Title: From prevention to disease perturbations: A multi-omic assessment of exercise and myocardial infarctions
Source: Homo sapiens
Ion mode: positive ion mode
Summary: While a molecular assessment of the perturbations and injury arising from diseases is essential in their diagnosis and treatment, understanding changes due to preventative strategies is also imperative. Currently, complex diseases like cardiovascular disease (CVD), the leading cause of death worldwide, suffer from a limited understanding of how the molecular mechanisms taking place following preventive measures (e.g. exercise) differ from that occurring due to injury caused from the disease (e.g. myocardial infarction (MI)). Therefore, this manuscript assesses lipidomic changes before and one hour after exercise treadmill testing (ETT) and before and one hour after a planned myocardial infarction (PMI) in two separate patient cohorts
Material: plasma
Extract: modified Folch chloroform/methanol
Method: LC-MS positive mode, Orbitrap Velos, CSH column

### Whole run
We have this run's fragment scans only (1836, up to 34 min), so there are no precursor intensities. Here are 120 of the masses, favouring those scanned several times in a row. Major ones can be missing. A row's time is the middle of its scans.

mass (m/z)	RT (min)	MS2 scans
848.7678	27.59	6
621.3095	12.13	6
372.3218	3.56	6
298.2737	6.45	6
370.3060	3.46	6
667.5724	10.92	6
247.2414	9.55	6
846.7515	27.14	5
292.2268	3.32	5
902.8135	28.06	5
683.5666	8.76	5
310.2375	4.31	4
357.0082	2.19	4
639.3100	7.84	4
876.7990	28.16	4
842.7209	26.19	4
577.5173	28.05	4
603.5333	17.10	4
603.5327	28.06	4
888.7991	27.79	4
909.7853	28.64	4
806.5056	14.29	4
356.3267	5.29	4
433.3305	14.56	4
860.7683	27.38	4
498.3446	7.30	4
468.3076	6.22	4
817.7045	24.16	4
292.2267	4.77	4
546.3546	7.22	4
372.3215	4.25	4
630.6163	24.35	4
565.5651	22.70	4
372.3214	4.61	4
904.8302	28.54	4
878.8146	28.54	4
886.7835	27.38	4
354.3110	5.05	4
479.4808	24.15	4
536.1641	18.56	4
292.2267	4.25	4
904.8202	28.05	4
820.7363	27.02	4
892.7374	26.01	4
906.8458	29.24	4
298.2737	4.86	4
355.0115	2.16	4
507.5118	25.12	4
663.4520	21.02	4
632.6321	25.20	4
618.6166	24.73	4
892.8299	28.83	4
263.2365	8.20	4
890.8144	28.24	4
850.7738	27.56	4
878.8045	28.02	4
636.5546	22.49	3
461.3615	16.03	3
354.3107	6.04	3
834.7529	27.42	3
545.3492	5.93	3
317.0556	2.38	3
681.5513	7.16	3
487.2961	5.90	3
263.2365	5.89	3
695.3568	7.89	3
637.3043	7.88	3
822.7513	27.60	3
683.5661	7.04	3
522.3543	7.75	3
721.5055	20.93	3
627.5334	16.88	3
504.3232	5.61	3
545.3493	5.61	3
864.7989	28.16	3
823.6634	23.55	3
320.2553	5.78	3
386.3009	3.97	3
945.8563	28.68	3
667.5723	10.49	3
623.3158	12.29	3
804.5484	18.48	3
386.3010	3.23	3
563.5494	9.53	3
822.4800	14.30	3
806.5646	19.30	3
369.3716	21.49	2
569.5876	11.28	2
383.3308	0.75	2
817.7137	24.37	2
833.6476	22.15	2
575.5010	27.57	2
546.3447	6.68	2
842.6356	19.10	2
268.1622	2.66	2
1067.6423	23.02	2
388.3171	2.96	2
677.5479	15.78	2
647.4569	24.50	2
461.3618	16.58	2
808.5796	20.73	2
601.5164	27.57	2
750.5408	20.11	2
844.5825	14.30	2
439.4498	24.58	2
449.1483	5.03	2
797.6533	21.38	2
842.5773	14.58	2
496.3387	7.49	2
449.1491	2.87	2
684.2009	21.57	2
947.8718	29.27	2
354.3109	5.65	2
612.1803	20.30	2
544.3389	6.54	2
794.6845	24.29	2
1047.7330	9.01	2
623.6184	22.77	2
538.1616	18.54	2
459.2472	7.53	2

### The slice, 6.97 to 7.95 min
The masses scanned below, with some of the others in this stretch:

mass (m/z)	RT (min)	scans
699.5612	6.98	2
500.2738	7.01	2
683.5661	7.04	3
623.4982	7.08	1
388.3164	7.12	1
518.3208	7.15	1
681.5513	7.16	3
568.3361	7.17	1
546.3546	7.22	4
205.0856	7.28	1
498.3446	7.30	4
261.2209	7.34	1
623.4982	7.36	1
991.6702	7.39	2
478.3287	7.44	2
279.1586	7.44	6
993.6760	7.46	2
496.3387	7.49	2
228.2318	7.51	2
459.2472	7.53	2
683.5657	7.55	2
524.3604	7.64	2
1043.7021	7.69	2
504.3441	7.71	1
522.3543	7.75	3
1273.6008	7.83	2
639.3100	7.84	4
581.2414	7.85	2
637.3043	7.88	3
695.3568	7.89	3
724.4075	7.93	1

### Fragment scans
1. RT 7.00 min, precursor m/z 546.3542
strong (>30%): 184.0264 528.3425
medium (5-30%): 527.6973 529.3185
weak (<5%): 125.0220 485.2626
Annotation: Ion formula probably C28H53NO7P+. This scan alone may not settle the call. Some main peaks are unassigned, so the spectrum may be mixed.

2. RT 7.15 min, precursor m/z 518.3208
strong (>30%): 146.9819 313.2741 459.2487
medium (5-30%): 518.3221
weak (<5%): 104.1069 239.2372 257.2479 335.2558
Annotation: A weak lead: LPC 16:0, C24H50NO7P, [M+Na]+. Confidence 0.64.
Fragment ions: 146.9819 = C2H5NaO4P+; 313.2741 = C19H37O3+; 459.2487 = C21H41NaO7P+ (C3H9N lost); 518.3221 = precursor

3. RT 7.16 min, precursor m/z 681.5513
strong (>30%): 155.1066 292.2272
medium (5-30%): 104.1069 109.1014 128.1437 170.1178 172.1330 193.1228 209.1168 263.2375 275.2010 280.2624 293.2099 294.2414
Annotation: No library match. No formula scored well. By mass alone: 172.1330 C9H18NO2+, 170.1178 C9H16NO2+, 155.1066 C9H15O2+, 128.1437 C8H18N+, 109.1014 C8H13+, 104.1069 C5H14NO+.

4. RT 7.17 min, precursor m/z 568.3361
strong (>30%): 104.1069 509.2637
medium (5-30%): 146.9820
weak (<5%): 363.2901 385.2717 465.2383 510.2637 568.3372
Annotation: Likely formula C28H52NO7P ([M+Na]+, ion C28H52NNaO7P+). Confidence 0.93. Class: Glycerophospholipids.
Fragment ions: 104.1069 = C5H14NO+; 146.9820 = C2H5NaO4P+; 363.2901 = C23H39O3+; 509.2637 = C25H43NaO7P+ (C3H9N lost); 568.3372 = precursor

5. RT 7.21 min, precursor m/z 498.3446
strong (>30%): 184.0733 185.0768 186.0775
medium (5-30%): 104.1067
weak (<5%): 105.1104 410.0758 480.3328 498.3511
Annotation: Ion formula probably C24H51NO7P+. What was isolated is the M+2 isotope of that ion. Confidence 0.79.

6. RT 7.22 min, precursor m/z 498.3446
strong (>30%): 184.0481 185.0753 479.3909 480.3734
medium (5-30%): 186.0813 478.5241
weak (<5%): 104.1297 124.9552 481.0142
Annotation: Ion formula probably C24H51NO7P+. What was isolated is the M+2 isotope of that ion.

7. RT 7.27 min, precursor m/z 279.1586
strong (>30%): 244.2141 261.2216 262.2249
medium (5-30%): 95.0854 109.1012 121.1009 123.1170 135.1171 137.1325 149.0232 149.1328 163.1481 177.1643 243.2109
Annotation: Likely formula C16H22O4 ([M+H]+, ion C16H23O4+).

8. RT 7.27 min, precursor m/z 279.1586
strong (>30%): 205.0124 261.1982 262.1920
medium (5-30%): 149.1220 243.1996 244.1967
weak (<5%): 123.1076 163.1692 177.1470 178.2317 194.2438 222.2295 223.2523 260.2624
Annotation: The ion is C16H23O4+. This scan alone may not settle the call. Some main peaks are unassigned, so the spectrum may be mixed.

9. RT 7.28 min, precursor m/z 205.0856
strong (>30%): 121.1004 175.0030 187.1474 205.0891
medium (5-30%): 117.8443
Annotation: Ion formula probably C12H13O3+. This scan alone may not settle the call.

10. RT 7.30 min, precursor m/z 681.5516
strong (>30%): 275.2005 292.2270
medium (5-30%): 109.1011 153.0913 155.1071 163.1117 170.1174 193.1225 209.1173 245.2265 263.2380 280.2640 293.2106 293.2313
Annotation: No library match. No formula scored well. By mass alone: 170.1174 C9H16NO2+, 163.1117 C11H15O+, 155.1071 C9H15O2+, 153.0913 C9H13O2+, 109.1011 C8H13+.

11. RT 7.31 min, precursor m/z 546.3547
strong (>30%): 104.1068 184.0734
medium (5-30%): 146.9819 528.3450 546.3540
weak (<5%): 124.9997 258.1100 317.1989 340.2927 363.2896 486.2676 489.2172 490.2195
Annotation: Elutes with scan 4, and the two masses fit one molecule, C28H52NO7P, as [M+Na]+ there and [M+H]+ here. Probably LPC 20:3, C28H52NO7P, as [M+H]+. Confidence 0.71.
Fragment ions: 104.1068 = C5H14NO+; 184.0734 = C5H15NO4P+; 528.3450 = C28H51NO6P+ (H2O lost); 546.3540 = precursor

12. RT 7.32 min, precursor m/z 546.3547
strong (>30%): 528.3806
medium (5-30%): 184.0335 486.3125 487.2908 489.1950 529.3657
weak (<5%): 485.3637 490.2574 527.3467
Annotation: Comes out with scan 4, and the two masses fit one molecule, C28H52NO7P, as [M+Na]+ there and [M+H]+ here. So this ion is probably C28H53NO7P+.

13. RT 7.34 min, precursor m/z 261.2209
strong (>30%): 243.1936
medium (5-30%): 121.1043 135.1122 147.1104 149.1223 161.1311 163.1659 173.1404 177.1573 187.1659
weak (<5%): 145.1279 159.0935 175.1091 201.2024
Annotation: The ion is C18H29O+. Another ion of the same compound would help confirm this. Some main peaks are unassigned, so the spectrum may be mixed.

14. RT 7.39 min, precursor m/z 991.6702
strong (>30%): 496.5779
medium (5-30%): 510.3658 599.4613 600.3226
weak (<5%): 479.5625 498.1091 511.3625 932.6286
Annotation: Ion formula probably C48H101N2O14P2+. Some main peaks are unassigned, so the spectrum may be mixed.

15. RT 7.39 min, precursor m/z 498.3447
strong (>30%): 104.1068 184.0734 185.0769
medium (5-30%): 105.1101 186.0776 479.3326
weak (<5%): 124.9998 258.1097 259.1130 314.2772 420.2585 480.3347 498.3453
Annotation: Ion formula probably C24H51NO7P+. Confidence 0.86. Class: Glycerophospholipids. What was isolated is the M+2 isotope of that ion.

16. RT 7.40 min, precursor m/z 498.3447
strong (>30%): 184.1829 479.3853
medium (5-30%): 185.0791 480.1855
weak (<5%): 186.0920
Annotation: Ion formula probably C24H51NO7P+. What was isolated is the M+2 isotope of that ion.

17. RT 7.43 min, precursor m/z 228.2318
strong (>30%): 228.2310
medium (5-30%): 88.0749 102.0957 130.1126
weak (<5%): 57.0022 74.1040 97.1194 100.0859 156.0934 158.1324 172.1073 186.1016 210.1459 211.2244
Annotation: Ion formula probably C14H30NO+.

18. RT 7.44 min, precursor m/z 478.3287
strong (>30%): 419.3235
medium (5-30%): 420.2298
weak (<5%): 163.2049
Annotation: The ion is C24H49NO6P+. This scan alone may not settle the call.

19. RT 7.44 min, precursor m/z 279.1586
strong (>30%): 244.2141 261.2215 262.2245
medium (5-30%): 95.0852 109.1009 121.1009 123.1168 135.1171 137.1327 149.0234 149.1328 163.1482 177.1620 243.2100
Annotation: Likely formula C16H22O4 ([M+H]+, ion C16H23O4+).

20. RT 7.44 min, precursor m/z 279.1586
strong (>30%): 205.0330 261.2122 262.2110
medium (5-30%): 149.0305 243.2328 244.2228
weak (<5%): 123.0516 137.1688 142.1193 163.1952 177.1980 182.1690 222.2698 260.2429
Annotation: The ion is C16H23O4+. This scan alone may not settle the call. Some main peaks are unassigned, so the spectrum may be mixed.

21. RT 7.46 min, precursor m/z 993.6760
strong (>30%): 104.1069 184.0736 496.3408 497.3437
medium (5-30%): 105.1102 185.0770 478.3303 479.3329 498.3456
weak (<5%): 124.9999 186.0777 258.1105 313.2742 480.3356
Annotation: Ion formula probably C48H101N2O14P2+. What was isolated is the M+2 isotope of that ion. Confidence 0.81.

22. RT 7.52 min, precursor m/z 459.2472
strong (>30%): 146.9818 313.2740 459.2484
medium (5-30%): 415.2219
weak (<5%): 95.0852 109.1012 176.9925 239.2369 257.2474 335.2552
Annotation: Tentatively C=COP(=O)(O)OCC(O)COC(=O)CCCCCCCCCCCCCCC or a related isomer (C21H41O7P, [M+Na]+). Confidence 0.51. Class: Glycerophospholipids.
Fragment ions: 146.9818 = C2H5NaO4P+; 313.2740 = C19H37O3+; 415.2219 = C19H37NaO6P+ (C2H4O lost); 459.2484 = precursor
Ranked candidates for C21H41O7P [M+Na]+: C=COP(=O)(O)OCC(O)COC(=O)CCCCCCCCCCCCCCC, p=25%; CCCCCCCCCCCCCCCC(=O)OCC(O)COP1(=O)OCCO1 (in silico), p=10%; other, p=65%

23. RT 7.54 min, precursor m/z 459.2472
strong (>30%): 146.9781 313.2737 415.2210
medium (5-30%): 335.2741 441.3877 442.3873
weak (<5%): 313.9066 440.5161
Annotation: Ion formula probably C21H41NaO7P+. Another ion of the same compound would help confirm this.

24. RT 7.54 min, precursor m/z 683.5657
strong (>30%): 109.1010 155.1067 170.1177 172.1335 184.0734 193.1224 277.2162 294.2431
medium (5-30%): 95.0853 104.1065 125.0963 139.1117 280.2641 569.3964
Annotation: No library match. Formula candidates: C38H75N4O6+ 0.12. By mass alone: 172.1335 C9H18NO2+, 170.1177 C9H16NO2+, 155.1067 C9H15O2+, 139.1117 C9H15O+, 125.0963 C8H13O+, 109.1010 C8H13+, 104.1065 C5H14NO+, 95.0853 C7H11+. Often a marker: 104.1065 (choline); isomers are possible.

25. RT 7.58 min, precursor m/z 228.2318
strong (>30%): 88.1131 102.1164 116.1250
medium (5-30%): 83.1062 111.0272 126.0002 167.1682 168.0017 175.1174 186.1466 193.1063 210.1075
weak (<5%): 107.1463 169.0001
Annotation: Ion formula probably C14H30NO+. This scan alone may not settle the call.

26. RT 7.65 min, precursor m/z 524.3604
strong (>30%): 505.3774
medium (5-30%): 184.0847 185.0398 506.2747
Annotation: Ion formula probably C26H53NO7P+. What was isolated is the M+2 isotope of that ion.

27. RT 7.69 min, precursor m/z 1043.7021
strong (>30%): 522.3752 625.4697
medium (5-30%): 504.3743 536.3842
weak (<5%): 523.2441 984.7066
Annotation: The ion is C52H105N2O14P2+. This scan alone may not settle the call. Some main peaks are unassigned, so the spectrum may be mixed.

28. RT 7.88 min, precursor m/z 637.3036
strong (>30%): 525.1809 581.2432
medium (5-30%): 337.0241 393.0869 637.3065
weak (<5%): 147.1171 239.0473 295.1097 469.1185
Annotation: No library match. Formula candidates: C33H51O8P2+ 0.27. Mass differences fit C4H8 to 581.2432.

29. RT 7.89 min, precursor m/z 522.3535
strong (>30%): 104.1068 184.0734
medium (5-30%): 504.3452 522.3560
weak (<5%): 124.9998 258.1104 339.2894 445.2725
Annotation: Level 3: LPC 18:1 | C26H52NO7P | [M+H]+. Double-bond position and branching are not determined.
Fragment ions: 104.1068 = C5H14NO+; 184.0734 = C5H15NO4P+; 504.3452 = C26H51NO6P+ (H2O lost); 522.3560 = precursor

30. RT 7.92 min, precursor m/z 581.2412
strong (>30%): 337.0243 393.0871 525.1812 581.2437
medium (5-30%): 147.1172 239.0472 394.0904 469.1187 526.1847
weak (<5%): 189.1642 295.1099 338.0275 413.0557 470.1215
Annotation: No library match. No formula scored well. Mass differences fit C4H8 to 525.1812. By mass alone: 147.1172 C11H15+.

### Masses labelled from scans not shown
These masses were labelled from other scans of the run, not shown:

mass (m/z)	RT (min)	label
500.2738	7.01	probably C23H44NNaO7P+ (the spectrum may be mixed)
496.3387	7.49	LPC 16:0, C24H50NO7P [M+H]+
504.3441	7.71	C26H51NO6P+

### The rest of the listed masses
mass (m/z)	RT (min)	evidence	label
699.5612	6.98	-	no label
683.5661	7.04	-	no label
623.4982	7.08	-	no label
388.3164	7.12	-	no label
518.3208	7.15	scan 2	tentatively LPC 16:0, C24H50NO7P [M+Na]+
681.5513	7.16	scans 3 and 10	no label
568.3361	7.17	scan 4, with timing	probably [M+Na]+ of the molecule that gives 546.3546 (likely LPC 20:3)
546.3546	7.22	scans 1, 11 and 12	likely LPC 20:3, C28H52NO7P [M+H]+
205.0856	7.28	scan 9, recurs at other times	tentatively C12H13O3+ (perhaps background, or a peak's tail)
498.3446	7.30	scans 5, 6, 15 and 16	perhaps an isotope peak of C24H51NO7P+
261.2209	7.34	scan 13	probably C18H29O+ (the spectrum may be mixed)
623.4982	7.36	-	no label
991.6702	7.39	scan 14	tentatively C48H101N2O14P2+ (the spectrum may be mixed)
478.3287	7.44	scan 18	probably C24H49NO6P+
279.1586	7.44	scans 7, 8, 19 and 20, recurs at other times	probably C16H22O4 [M+H]+ (perhaps background, or a peak's tail)
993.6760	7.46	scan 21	perhaps an isotope peak of C48H101N2O14P2+
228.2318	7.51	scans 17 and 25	tentatively C14H30NO+
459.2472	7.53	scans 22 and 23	tentatively C=COP(=O)(O)OCC(O)COC(=O)CCCCCCCCCCCCCCC or an isomer, C21H41O7P [M+Na]+
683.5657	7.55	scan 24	no label
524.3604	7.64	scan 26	perhaps an isotope peak of C26H53NO7P+
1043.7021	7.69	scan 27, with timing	probably [2M+H]+ of the molecule that gives 522.3543 (LPC 18:1)
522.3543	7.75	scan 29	LPC 18:1, C26H52NO7P [M+H]+
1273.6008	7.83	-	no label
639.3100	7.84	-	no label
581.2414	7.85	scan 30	no label
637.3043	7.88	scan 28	no label
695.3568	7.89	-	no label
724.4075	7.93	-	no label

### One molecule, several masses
- At 7.22 min, 2 masses probably come from one molecule, likely LPC 20:3 (C28H52NO7P): 546.3546 [M+H]+ and 568.3361 [M+Na]+.
- At 7.75 min, 2 masses probably come from one molecule, LPC 18:1 (C26H52NO7P): 522.3543 [M+H]+ and 1043.7021 [2M+H]+.